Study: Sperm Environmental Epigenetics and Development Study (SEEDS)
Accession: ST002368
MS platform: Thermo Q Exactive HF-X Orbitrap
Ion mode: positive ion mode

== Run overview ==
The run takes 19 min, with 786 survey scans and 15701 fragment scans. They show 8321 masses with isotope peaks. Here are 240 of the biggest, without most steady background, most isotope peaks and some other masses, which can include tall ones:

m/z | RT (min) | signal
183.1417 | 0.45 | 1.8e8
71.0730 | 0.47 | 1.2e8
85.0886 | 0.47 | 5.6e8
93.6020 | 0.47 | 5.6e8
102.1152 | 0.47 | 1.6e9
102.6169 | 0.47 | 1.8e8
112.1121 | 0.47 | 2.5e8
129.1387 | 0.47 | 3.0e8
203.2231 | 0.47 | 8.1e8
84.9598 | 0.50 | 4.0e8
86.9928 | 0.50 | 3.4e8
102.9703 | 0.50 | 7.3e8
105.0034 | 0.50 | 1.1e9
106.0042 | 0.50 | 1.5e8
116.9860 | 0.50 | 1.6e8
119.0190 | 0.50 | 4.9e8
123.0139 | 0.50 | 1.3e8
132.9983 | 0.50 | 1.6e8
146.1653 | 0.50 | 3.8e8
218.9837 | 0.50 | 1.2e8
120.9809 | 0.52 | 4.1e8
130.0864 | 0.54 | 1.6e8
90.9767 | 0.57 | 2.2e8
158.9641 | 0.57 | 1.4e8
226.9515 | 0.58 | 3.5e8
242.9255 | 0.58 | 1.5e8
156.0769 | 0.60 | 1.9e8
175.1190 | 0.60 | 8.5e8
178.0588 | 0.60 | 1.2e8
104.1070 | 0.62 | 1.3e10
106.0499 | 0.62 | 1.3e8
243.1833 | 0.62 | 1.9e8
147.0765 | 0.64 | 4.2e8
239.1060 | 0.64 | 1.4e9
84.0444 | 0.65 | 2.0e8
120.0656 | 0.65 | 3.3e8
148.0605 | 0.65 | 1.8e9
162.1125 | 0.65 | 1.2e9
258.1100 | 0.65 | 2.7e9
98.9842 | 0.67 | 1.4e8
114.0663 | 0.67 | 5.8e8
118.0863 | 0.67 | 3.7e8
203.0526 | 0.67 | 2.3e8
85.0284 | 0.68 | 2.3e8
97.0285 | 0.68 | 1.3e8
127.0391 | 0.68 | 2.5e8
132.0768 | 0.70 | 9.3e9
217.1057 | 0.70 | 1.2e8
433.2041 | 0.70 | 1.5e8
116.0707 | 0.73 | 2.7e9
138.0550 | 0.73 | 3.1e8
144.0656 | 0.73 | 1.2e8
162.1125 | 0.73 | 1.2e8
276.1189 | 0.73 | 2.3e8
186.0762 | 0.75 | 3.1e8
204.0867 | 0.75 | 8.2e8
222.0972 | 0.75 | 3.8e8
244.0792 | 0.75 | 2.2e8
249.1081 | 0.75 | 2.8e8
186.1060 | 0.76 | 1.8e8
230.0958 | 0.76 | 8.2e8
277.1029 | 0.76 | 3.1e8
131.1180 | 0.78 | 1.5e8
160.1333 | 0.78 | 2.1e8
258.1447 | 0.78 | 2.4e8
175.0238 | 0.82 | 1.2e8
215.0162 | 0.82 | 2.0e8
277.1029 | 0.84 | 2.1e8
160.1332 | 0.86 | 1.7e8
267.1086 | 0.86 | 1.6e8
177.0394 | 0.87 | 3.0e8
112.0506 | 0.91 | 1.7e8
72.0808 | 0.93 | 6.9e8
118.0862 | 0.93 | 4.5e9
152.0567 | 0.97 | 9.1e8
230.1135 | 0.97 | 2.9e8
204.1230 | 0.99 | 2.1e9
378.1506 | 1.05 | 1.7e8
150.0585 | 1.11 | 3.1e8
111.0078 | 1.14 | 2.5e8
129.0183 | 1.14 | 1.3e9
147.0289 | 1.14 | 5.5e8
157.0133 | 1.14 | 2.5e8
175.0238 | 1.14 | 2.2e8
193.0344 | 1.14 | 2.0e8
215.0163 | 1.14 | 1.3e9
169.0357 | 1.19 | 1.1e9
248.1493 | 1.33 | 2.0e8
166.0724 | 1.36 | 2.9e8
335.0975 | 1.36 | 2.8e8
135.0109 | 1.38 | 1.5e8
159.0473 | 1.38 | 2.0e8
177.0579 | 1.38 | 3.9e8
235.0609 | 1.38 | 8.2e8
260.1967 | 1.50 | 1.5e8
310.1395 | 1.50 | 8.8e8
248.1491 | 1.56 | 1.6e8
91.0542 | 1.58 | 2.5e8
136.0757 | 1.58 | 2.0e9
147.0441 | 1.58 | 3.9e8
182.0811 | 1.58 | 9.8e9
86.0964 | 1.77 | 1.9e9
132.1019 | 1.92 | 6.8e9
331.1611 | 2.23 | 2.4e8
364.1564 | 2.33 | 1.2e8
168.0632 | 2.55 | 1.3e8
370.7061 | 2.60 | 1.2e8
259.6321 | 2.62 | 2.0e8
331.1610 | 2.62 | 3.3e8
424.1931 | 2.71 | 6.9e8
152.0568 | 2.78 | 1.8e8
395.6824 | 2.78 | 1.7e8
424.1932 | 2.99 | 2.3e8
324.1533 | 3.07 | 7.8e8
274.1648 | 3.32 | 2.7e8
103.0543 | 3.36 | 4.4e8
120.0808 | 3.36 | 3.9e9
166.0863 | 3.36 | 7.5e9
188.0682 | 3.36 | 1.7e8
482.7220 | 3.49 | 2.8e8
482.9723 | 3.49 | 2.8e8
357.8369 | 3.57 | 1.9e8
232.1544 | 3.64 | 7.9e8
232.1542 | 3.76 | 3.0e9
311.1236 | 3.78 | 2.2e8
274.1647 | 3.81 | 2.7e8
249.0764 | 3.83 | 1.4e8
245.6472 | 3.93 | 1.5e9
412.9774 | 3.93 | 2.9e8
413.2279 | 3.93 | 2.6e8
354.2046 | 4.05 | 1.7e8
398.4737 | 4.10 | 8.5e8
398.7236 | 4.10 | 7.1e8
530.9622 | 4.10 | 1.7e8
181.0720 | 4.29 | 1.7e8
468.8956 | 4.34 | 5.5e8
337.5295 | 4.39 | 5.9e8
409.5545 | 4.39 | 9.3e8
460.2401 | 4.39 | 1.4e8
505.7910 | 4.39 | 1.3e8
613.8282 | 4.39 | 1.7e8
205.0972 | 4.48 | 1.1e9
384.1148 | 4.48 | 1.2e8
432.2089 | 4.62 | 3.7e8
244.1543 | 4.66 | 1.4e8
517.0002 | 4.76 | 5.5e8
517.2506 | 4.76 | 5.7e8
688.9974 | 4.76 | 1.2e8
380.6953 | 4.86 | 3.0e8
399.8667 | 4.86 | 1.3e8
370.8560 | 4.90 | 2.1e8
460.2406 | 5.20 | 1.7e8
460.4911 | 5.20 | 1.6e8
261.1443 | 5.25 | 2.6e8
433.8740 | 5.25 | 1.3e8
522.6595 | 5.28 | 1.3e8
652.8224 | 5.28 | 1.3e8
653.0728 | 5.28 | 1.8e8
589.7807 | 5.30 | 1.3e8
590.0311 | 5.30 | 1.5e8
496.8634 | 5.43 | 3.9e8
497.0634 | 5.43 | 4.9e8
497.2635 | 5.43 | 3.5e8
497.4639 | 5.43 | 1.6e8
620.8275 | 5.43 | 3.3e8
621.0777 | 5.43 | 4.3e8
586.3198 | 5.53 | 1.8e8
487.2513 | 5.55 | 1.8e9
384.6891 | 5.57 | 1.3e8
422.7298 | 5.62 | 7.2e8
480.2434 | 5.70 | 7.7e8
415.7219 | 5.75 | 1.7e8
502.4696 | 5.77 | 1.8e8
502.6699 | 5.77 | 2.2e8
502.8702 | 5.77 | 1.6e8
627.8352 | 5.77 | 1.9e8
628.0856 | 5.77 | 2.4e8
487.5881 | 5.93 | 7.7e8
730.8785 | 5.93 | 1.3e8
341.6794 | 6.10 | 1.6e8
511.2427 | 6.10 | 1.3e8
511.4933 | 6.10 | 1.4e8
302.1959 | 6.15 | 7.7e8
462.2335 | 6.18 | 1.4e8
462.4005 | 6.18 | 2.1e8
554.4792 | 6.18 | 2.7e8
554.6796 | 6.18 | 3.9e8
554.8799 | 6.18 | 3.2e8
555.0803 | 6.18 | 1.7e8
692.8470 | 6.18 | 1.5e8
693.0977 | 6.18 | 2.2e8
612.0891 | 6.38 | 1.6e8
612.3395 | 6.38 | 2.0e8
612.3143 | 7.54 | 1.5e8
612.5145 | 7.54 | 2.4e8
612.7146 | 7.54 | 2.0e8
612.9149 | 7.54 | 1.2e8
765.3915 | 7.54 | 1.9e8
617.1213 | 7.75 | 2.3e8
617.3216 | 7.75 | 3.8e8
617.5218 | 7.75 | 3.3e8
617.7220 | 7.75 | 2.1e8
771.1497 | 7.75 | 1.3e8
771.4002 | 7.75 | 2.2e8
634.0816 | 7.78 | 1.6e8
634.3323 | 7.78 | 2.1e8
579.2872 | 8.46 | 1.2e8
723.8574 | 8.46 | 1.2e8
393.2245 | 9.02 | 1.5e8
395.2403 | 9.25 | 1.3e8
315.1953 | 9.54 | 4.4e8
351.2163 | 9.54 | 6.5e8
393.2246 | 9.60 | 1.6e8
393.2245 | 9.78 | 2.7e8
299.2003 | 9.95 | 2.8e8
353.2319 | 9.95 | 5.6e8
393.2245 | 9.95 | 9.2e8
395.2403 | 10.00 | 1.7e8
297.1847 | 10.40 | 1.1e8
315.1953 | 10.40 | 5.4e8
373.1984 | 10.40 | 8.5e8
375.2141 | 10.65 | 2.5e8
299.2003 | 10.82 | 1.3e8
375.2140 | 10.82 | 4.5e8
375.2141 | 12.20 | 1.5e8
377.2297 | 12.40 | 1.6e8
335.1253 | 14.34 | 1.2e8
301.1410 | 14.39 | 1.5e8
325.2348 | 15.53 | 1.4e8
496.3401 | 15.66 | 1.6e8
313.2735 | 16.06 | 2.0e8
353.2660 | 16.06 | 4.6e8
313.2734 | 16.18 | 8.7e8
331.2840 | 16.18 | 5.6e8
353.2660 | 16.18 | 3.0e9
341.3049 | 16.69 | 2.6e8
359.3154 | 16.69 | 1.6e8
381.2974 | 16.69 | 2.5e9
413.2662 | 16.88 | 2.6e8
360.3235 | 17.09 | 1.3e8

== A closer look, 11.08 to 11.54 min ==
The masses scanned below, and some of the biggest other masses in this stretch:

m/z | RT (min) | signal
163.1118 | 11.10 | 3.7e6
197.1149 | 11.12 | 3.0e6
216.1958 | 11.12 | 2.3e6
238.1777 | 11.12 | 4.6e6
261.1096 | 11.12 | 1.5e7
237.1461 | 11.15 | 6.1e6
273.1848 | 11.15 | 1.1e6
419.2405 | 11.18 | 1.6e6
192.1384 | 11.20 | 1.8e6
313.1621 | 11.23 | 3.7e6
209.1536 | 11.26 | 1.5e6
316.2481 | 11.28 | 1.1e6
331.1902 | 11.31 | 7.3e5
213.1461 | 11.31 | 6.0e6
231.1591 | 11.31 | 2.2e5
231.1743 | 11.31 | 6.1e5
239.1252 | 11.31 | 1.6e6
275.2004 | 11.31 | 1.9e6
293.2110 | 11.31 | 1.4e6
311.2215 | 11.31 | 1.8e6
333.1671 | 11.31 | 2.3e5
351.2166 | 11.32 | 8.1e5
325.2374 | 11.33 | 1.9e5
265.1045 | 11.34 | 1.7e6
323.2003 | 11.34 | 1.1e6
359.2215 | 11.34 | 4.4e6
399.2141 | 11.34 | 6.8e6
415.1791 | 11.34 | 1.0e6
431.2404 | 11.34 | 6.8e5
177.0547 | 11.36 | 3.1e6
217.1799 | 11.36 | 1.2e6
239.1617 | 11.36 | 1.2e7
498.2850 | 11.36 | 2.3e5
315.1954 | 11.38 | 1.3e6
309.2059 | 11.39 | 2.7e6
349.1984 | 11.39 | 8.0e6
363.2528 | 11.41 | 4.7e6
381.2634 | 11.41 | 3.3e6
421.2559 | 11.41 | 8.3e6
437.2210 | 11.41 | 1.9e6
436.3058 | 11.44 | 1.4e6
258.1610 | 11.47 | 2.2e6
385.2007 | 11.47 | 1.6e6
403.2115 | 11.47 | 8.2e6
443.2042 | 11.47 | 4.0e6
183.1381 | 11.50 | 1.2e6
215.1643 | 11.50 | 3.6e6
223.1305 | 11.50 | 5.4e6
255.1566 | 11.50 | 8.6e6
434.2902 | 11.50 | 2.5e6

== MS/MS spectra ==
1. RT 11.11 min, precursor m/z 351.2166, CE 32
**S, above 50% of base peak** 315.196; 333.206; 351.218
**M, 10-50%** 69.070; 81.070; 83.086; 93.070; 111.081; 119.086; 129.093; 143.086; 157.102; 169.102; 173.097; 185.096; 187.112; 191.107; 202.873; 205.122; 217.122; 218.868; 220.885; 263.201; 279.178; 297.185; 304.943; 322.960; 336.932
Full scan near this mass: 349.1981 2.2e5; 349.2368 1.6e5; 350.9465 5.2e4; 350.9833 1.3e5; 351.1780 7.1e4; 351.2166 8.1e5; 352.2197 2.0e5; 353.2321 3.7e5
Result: Composition C20H31O5+; not identified further.
Peaks: 69.070 C5H9+; 81.070 C6H9+; 83.086 C6H11+; 93.070 C7H9+; 111.081 C7H11O+; 119.086 C9H11+; 143.086 C11H11+; 157.102 C12H13+; 169.102 C13H13+; 185.096 C13H13O+; 187.112 C13H15O+; 191.107 C12H15O2+; 205.122 C13H17O2+; 217.122 C14H17O2+; 263.201 C17H27O2+; 297.185 C20H25O2+; 315.196 C20H27O3+; 333.206 C20H29O4+; 351.218 precursor

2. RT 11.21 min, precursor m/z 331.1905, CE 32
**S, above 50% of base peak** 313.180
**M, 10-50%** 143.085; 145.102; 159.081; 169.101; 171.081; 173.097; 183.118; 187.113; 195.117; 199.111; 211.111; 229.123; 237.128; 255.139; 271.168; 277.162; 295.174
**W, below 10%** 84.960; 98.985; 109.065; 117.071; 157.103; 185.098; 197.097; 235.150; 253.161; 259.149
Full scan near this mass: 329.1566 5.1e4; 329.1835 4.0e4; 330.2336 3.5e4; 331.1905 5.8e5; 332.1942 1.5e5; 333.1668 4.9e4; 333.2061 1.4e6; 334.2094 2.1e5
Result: Composition C20H27O4+; not identified further.
Peaks: 109.065 C7H9O+; 143.085 C11H11+; 145.102 C11H13+; 159.081 C11H11O+; 169.101 C13H13+; 171.081 C12H11O+; 187.113 C13H15O+; 195.117 C15H15+; 197.097 C14H13O+; 199.111 C14H15O+; 211.111 C15H15O+; 229.123 C15H17O2+; 237.128 C17H17O+; 255.139 C17H19O2+; 259.149 C20H19+; 271.168 C18H23O2+; 313.180 C20H25O3+

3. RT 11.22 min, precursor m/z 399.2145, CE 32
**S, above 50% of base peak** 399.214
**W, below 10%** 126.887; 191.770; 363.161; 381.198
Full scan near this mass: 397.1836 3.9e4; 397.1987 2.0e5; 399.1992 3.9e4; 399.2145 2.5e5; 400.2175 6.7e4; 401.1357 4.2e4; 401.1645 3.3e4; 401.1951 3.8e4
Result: Composition C22H32NaO5+; not identified further. This ion alone may not settle the call.

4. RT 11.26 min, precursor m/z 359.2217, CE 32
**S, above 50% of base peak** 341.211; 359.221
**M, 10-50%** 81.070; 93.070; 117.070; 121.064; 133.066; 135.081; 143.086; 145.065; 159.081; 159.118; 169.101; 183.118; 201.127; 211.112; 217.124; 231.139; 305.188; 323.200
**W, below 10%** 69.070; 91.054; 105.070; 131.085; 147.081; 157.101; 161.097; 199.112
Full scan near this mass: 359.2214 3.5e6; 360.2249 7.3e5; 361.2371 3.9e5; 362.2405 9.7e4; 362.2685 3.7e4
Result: Composition C22H31O4+; not identified further.
Peaks: 69.070 C5H9+; 81.070 C6H9+; 91.054 C7H7+; 93.070 C7H9+; 105.070 C8H9+; 117.070 C9H9+; 121.064 C8H9O+; 131.085 C10H11+; 133.066 C9H9O+; 135.081 C9H11O+; 143.086 C11H11+; 145.065 C10H9O+; 147.081 C10H11O+; 157.101 C12H13+; 159.081 C11H11O+; 159.118 C12H15+; 161.097 C11H13O+; 169.101 C13H13+; 199.112 C14H15O+; 201.127 C14H17O+; 211.112 C15H15O+; 231.139 C15H19O2+; 323.200 C22H27O2+; 341.211 C22H29O3+; 359.221 precursor

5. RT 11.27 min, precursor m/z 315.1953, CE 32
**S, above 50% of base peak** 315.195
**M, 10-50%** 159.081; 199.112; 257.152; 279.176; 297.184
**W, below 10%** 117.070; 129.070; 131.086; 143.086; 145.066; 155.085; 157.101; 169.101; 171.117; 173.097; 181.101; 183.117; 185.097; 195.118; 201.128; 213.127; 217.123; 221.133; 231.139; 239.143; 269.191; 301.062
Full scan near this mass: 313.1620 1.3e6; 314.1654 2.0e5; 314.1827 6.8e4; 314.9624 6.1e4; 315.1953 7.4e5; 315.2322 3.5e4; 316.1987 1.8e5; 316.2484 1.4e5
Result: Composition C20H27O3+; not identified further.
Peaks: 117.070 C9H9+; 129.070 C10H9+; 131.086 C10H11+; 143.086 C11H11+; 145.066 C10H9O+; 155.085 C12H11+; 157.101 C12H13+; 159.081 C11H11O+; 169.101 C13H13+; 171.117 C13H15+; 173.097 C12H13O+; 181.101 C14H13+; 183.117 C14H15+; 185.097 C13H13O+; 195.118 C15H15+; 199.112 C14H15O+; 201.128 C14H17O+; 213.127 C15H17O+; 217.123 C14H17O2+; 221.133 C17H17+; 231.139 C15H19O2+; 239.143 C17H19O+; 269.191 C19H25O+; 297.184 C20H25O2+; 315.195 precursor
Possible structures for C20H28O4 [M+H-H2O]+ (probability): PGB3 (LMFA03010141), CCC=CCC(O)C=CC1=C(CC=CCCCC(=O)O)C(=O)CC1 (0.15); other (0.85)

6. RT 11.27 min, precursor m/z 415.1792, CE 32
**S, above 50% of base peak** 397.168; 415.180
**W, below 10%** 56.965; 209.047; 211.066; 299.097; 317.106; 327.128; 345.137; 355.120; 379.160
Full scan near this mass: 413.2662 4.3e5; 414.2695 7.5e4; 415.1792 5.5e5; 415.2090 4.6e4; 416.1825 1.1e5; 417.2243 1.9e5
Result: Reads as metal adduct ion.

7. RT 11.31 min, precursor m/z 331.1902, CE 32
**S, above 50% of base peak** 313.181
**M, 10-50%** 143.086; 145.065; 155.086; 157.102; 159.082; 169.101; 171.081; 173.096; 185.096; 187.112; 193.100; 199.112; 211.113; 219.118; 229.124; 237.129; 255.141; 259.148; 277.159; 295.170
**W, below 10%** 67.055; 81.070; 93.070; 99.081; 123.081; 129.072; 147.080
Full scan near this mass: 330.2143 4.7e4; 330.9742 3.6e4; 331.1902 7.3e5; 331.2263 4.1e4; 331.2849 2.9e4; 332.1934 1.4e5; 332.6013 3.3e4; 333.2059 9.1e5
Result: Composition C20H27O4+; not identified further.
Peaks: 67.055 C5H7+; 81.070 C6H9+; 93.070 C7H9+; 99.081 C6H11O+; 123.081 C8H11O+; 143.086 C11H11+; 145.065 C10H9O+; 147.080 C10H11O+; 155.086 C12H11+; 157.102 C12H13+; 169.101 C13H13+; 171.081 C12H11O+; 173.096 C12H13O+; 185.096 C13H13O+; 187.112 C13H15O+; 199.112 C14H15O+; 211.113 C15H15O+; 219.118 C17H15+; 259.148 C20H19+; 277.159 C20H21O+; 295.170 C20H23O2+; 313.181 C20H25O3+

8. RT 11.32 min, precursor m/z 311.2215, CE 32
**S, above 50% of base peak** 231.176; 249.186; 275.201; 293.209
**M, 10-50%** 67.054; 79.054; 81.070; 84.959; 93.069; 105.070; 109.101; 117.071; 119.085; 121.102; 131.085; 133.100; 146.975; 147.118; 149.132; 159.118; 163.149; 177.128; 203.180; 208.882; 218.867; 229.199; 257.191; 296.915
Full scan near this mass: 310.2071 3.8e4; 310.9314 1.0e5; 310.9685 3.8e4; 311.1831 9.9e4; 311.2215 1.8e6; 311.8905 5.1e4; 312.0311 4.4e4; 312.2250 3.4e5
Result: Composition C18H31O4+; not identified further.
Peaks: 67.054 C5H7+; 79.054 C6H7+; 81.070 C6H9+; 93.069 C7H9+; 105.070 C8H9+; 109.101 C8H13+; 117.071 C9H9+; 119.085 C9H11+; 121.102 C9H13+; 131.085 C10H11+; 147.118 C11H15+; 149.132 C11H17+; 159.118 C12H15+; 163.149 C12H19+; 177.128 C12H17O+; 203.180 C15H23+; 257.191 C18H25O+; 275.201 C18H27O2+
Possible structures (probability): 13-F1t-PhytoP, CCCCCC(O)C=CC1C(O)CC(O)C1CCCCC(=O)O as [M+H-H2O]+ (0.08); CCCCCC(O)C=CC1OC(O)CCC1CCCCC(=O)O as [M+H-H2O]+ (in silico) (0.07); CCCCCC(O)C=CC1C(O)CC2CC3(CC21)OCCO3 as [M+H]+ (0.04); other (0.81)

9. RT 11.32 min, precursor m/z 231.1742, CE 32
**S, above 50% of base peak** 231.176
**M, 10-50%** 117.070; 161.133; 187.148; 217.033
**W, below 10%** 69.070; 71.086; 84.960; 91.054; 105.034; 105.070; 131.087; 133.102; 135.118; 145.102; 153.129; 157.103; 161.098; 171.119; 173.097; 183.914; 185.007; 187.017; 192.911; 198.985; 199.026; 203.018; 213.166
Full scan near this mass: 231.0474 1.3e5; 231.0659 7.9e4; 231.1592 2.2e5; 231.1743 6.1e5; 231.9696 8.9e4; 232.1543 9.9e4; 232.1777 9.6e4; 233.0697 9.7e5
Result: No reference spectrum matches. Formula: undetermined. Low-mass fragments fit 145.102 C11H13+, 133.102 C10H13+, 117.070 C9H9+, 105.070 C8H9+, 91.054 C7H7+, 71.086 C5H11+, 69.070 C5H9+. Commonly read as 91.054 (benzyl or tropylium), though other structures fit.

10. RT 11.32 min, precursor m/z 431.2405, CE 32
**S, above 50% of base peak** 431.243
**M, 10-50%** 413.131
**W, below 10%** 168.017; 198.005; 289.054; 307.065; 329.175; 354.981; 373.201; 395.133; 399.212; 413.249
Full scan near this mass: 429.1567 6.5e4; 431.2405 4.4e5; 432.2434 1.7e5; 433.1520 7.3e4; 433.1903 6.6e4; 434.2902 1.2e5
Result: Best ion formula, uncertain: C23H36NaO6+. This ion alone may not settle the call.

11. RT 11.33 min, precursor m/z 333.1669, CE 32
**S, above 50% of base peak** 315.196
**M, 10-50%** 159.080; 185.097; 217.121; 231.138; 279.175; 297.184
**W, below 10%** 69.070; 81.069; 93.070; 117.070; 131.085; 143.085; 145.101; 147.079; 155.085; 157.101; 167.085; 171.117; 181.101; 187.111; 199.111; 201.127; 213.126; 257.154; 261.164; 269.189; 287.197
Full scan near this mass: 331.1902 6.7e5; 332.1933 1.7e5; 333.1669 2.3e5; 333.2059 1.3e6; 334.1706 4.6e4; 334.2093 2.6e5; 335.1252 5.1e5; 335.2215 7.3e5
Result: Best ion formula, uncertain: C17H26NaO5+. This ion alone may not settle the call. Much of the strong signal is not assigned to this ion. The spectrum may be mixed.

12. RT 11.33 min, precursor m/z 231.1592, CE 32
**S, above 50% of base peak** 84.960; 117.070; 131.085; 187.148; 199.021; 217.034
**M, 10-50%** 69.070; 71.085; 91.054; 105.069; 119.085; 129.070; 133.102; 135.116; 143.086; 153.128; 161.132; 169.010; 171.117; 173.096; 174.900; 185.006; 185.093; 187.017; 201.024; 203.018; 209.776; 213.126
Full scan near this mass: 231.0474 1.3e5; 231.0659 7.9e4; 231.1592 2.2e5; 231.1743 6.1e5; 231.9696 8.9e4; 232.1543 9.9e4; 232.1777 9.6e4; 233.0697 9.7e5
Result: Best ion formula, uncertain: C12H23O4+. This spectrum alone may not be enough to confirm it. The spectrum may be mixed.

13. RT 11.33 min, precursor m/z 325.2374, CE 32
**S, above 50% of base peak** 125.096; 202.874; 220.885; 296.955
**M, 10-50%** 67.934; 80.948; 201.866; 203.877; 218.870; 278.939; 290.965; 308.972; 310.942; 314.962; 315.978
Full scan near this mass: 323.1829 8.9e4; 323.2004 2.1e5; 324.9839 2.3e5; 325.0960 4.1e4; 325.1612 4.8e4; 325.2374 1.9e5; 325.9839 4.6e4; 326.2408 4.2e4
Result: Composition C19H33O4+; not identified further. This scan alone may not settle the call. Much of the strong signal is not assigned to this ion. The spectrum may be mixed.

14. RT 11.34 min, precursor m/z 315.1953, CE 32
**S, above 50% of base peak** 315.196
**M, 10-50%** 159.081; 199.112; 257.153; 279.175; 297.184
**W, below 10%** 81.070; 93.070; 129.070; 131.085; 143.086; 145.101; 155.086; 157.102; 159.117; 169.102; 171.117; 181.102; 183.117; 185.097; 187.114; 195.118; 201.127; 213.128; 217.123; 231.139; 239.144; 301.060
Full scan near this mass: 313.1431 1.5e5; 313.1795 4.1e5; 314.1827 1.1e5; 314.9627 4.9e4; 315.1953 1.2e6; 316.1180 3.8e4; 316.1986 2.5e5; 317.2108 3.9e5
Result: Composition C20H27O3+; not identified further.
Peaks: 81.070 C6H9+; 93.070 C7H9+; 129.070 C10H9+; 131.085 C10H11+; 143.086 C11H11+; 145.101 C11H13+; 155.086 C12H11+; 157.102 C12H13+; 159.081 C11H11O+; 159.117 C12H15+; 169.102 C13H13+; 171.117 C13H15+; 181.102 C14H13+; 183.117 C14H15+; 195.118 C15H15+; 199.112 C14H15O+; 201.127 C14H17O+; 213.128 C15H17O+; 217.123 C14H17O2+; 231.139 C15H19O2+; 239.144 C17H19O+; 257.153 C17H21O2+; 279.175 C20H23O+; 297.184 C20H25O2+; 315.196 precursor
Possible structures for C20H28O4 [M+H-H2O]+ (probability): PGB3 (LMFA03010141), CCC=CCC(O)C=CC1=C(CC=CCCCC(=O)O)C(=O)CC1 (0.15); other (0.85)

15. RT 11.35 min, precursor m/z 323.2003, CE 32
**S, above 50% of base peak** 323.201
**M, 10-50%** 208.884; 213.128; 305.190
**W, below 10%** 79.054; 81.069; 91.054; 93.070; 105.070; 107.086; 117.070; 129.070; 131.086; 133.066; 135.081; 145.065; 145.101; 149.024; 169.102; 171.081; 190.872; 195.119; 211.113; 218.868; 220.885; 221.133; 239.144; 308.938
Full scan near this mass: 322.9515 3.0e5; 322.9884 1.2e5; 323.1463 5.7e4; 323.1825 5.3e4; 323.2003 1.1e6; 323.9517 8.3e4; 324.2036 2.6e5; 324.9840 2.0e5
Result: Comes out with scan 4, which has this ion among its fragments, so it may be a piece broken off in the ion source. Going by this scan only: Composition C22H27O2+; not identified further. May be an in-source fragment.
Peaks: 79.054 C6H7+; 81.069 C6H9+; 91.054 C7H7+; 93.070 C7H9+; 105.070 C8H9+; 107.086 C8H11+; 117.070 C9H9+; 129.070 C10H9+; 131.086 C10H11+; 133.066 C9H9O+; 135.081 C9H11O+; 145.065 C10H9O+; 145.101 C11H13+; 169.102 C13H13+; 171.081 C12H11O+; 211.113 C15H15O+; 213.128 C15H17O+; 221.133 C17H17+; 239.144 C17H19O+; 305.190 C22H25O+; 323.201 precursor

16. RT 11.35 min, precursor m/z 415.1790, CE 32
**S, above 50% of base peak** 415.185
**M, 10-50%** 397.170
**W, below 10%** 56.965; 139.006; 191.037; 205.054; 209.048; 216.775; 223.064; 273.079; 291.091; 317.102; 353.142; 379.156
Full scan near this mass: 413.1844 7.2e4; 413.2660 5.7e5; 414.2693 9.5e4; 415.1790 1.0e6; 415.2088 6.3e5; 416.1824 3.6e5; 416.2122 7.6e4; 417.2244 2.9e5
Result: Reads as metal adduct ion.

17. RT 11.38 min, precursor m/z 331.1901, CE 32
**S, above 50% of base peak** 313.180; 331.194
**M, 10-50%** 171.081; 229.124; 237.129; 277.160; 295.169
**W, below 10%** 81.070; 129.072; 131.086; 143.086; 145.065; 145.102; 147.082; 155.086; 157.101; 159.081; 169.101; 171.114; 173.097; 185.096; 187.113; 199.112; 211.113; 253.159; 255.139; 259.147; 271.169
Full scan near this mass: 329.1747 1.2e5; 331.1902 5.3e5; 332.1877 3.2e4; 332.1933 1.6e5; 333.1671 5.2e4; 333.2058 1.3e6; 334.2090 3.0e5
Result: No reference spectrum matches. Formula: undetermined. Mass differences fit H2O to 313.180, 2 H2O to 295.169, C2H4O2 to 271.169. Low-mass fragments fit 169.101 C13H13+, 157.101 C12H13+, 155.086 C12H11+, 143.086 C11H11+, 131.086 C10H11+, 81.070 C6H9+.

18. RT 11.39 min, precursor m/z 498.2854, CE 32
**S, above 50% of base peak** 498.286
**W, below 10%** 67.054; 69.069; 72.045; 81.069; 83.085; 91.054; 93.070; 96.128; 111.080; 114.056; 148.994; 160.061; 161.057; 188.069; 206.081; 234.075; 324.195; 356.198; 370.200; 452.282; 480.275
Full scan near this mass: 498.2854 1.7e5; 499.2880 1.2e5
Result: Composition C29H40NO6+; not identified further.
Peaks: 67.054 C5H7+; 69.069 C5H9+; 72.045 C3H6NO+; 81.069 C6H9+; 83.085 C6H11+; 91.054 C7H7+; 93.070 C7H9+; 111.080 C7H11O+; 114.056 C5H8NO2+; 160.061 C6H10NO4+; 206.081 C11H12NO3+; 324.195 C21H26NO2+; 356.198 C22H28O4+•; 480.275 C29H38NO5+; 498.286 precursor

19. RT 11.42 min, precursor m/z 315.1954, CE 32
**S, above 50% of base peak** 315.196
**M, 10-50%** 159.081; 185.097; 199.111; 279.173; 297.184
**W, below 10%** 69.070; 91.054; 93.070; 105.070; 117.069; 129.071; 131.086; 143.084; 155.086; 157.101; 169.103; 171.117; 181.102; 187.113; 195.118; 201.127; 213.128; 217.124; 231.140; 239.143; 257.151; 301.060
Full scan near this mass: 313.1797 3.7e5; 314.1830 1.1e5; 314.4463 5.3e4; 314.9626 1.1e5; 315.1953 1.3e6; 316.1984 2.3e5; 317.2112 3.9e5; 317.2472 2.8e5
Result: Composition C20H27O3+; not identified further.
Peaks: 69.070 C5H9+; 91.054 C7H7+; 93.070 C7H9+; 105.070 C8H9+; 117.069 C9H9+; 129.071 C10H9+; 131.086 C10H11+; 155.086 C12H11+; 157.101 C12H13+; 159.081 C11H11O+; 171.117 C13H15+; 185.097 C13H13O+; 187.113 C13H15O+; 195.118 C15H15+; 199.111 C14H15O+; 201.127 C14H17O+; 213.128 C15H17O+; 239.143 C17H19O+; 297.184 C20H25O2+; 315.196 precursor

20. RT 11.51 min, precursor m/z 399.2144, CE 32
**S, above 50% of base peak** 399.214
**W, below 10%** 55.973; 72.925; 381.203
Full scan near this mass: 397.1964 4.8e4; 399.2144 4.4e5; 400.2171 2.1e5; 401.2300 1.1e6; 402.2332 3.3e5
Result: Composition C22H32NaO5+; not identified further.
Peaks: 381.203 C22H30NaO4+; 399.214 precursor
Possible structures for C22H32O5 [M+Na]+ (probability): 4-D4t-NeuroP, CCC=CCC=CCC=CCC1C(=O)CC(O)C1C=CC(O)CCC(=O)O (0.04); CCC=CCC=CCC1C(=O)CC(O)C1C=CC(O)CC=CCCC(=O)O (0.04); CCC=CCC=CCC1C(O)CC(=O)C1C=CC(O)CC=CCCC(=O)O (0.03); other (0.89)

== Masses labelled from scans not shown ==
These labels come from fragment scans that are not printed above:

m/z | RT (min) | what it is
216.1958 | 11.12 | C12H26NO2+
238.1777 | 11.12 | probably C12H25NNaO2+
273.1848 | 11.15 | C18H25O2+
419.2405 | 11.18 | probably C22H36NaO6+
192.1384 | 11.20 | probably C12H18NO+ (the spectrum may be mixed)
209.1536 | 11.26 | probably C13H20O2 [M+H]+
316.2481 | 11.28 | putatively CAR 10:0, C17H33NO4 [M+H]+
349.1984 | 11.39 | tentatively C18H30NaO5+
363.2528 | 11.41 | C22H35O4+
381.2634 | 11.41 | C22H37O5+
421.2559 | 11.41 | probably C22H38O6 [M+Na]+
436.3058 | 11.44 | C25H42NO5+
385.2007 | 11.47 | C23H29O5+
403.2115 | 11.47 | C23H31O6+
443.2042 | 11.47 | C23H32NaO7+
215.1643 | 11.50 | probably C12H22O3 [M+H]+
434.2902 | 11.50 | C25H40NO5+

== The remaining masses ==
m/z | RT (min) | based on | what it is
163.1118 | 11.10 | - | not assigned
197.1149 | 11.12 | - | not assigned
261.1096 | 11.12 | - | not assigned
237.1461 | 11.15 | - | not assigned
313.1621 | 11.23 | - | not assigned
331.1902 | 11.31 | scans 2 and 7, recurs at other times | C20H27O4+ (perhaps background, or a peak's tail)
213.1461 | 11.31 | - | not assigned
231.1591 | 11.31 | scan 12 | tentatively C12H23O4+ (the spectrum may be mixed)
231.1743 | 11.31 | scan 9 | not assigned
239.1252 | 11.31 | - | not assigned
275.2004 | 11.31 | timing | probably [M+H-2H2O]+ of the molecule that gives 311.2215 (C18H30O4)
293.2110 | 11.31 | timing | probably [M+H-H2O]+ of the molecule that gives 311.2215 (C18H30O4)
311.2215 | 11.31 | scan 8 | C18H31O4+, which with 293.2110 and 275.2004 fits [M+H]+ of C18H30O4
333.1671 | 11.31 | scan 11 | tentatively C17H26NaO5+ (the spectrum may be mixed)
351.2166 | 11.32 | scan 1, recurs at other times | C20H31O5+ (perhaps background, or a peak's tail)
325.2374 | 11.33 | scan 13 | probably C19H33O4+ (the spectrum may be mixed)
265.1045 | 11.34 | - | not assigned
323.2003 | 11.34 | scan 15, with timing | C22H27O2+, probably an in-source fragment of the molecule that gives 359.2215 (C22H31O4+)
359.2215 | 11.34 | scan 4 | C22H31O4+
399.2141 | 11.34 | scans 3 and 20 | probably C22H32NaO5+
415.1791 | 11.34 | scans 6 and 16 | probably a metal adduct ion
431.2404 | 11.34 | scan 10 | tentatively C23H36NaO6+
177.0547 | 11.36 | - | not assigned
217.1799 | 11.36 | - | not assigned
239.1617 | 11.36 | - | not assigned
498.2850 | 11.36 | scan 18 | C29H40NO6+
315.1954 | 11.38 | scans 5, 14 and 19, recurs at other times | C20H27O3+ (perhaps background, or a peak's tail)
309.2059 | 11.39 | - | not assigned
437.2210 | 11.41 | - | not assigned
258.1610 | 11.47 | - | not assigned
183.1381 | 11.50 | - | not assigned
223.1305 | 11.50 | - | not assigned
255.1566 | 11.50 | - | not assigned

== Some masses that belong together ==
- At 11.31 min, 3 masses probably come from one molecule, C18H30O4: 311.2215 [M+H]+, 293.2110 [M+H-H2O]+ and 275.2004 [M+H-2H2O]+.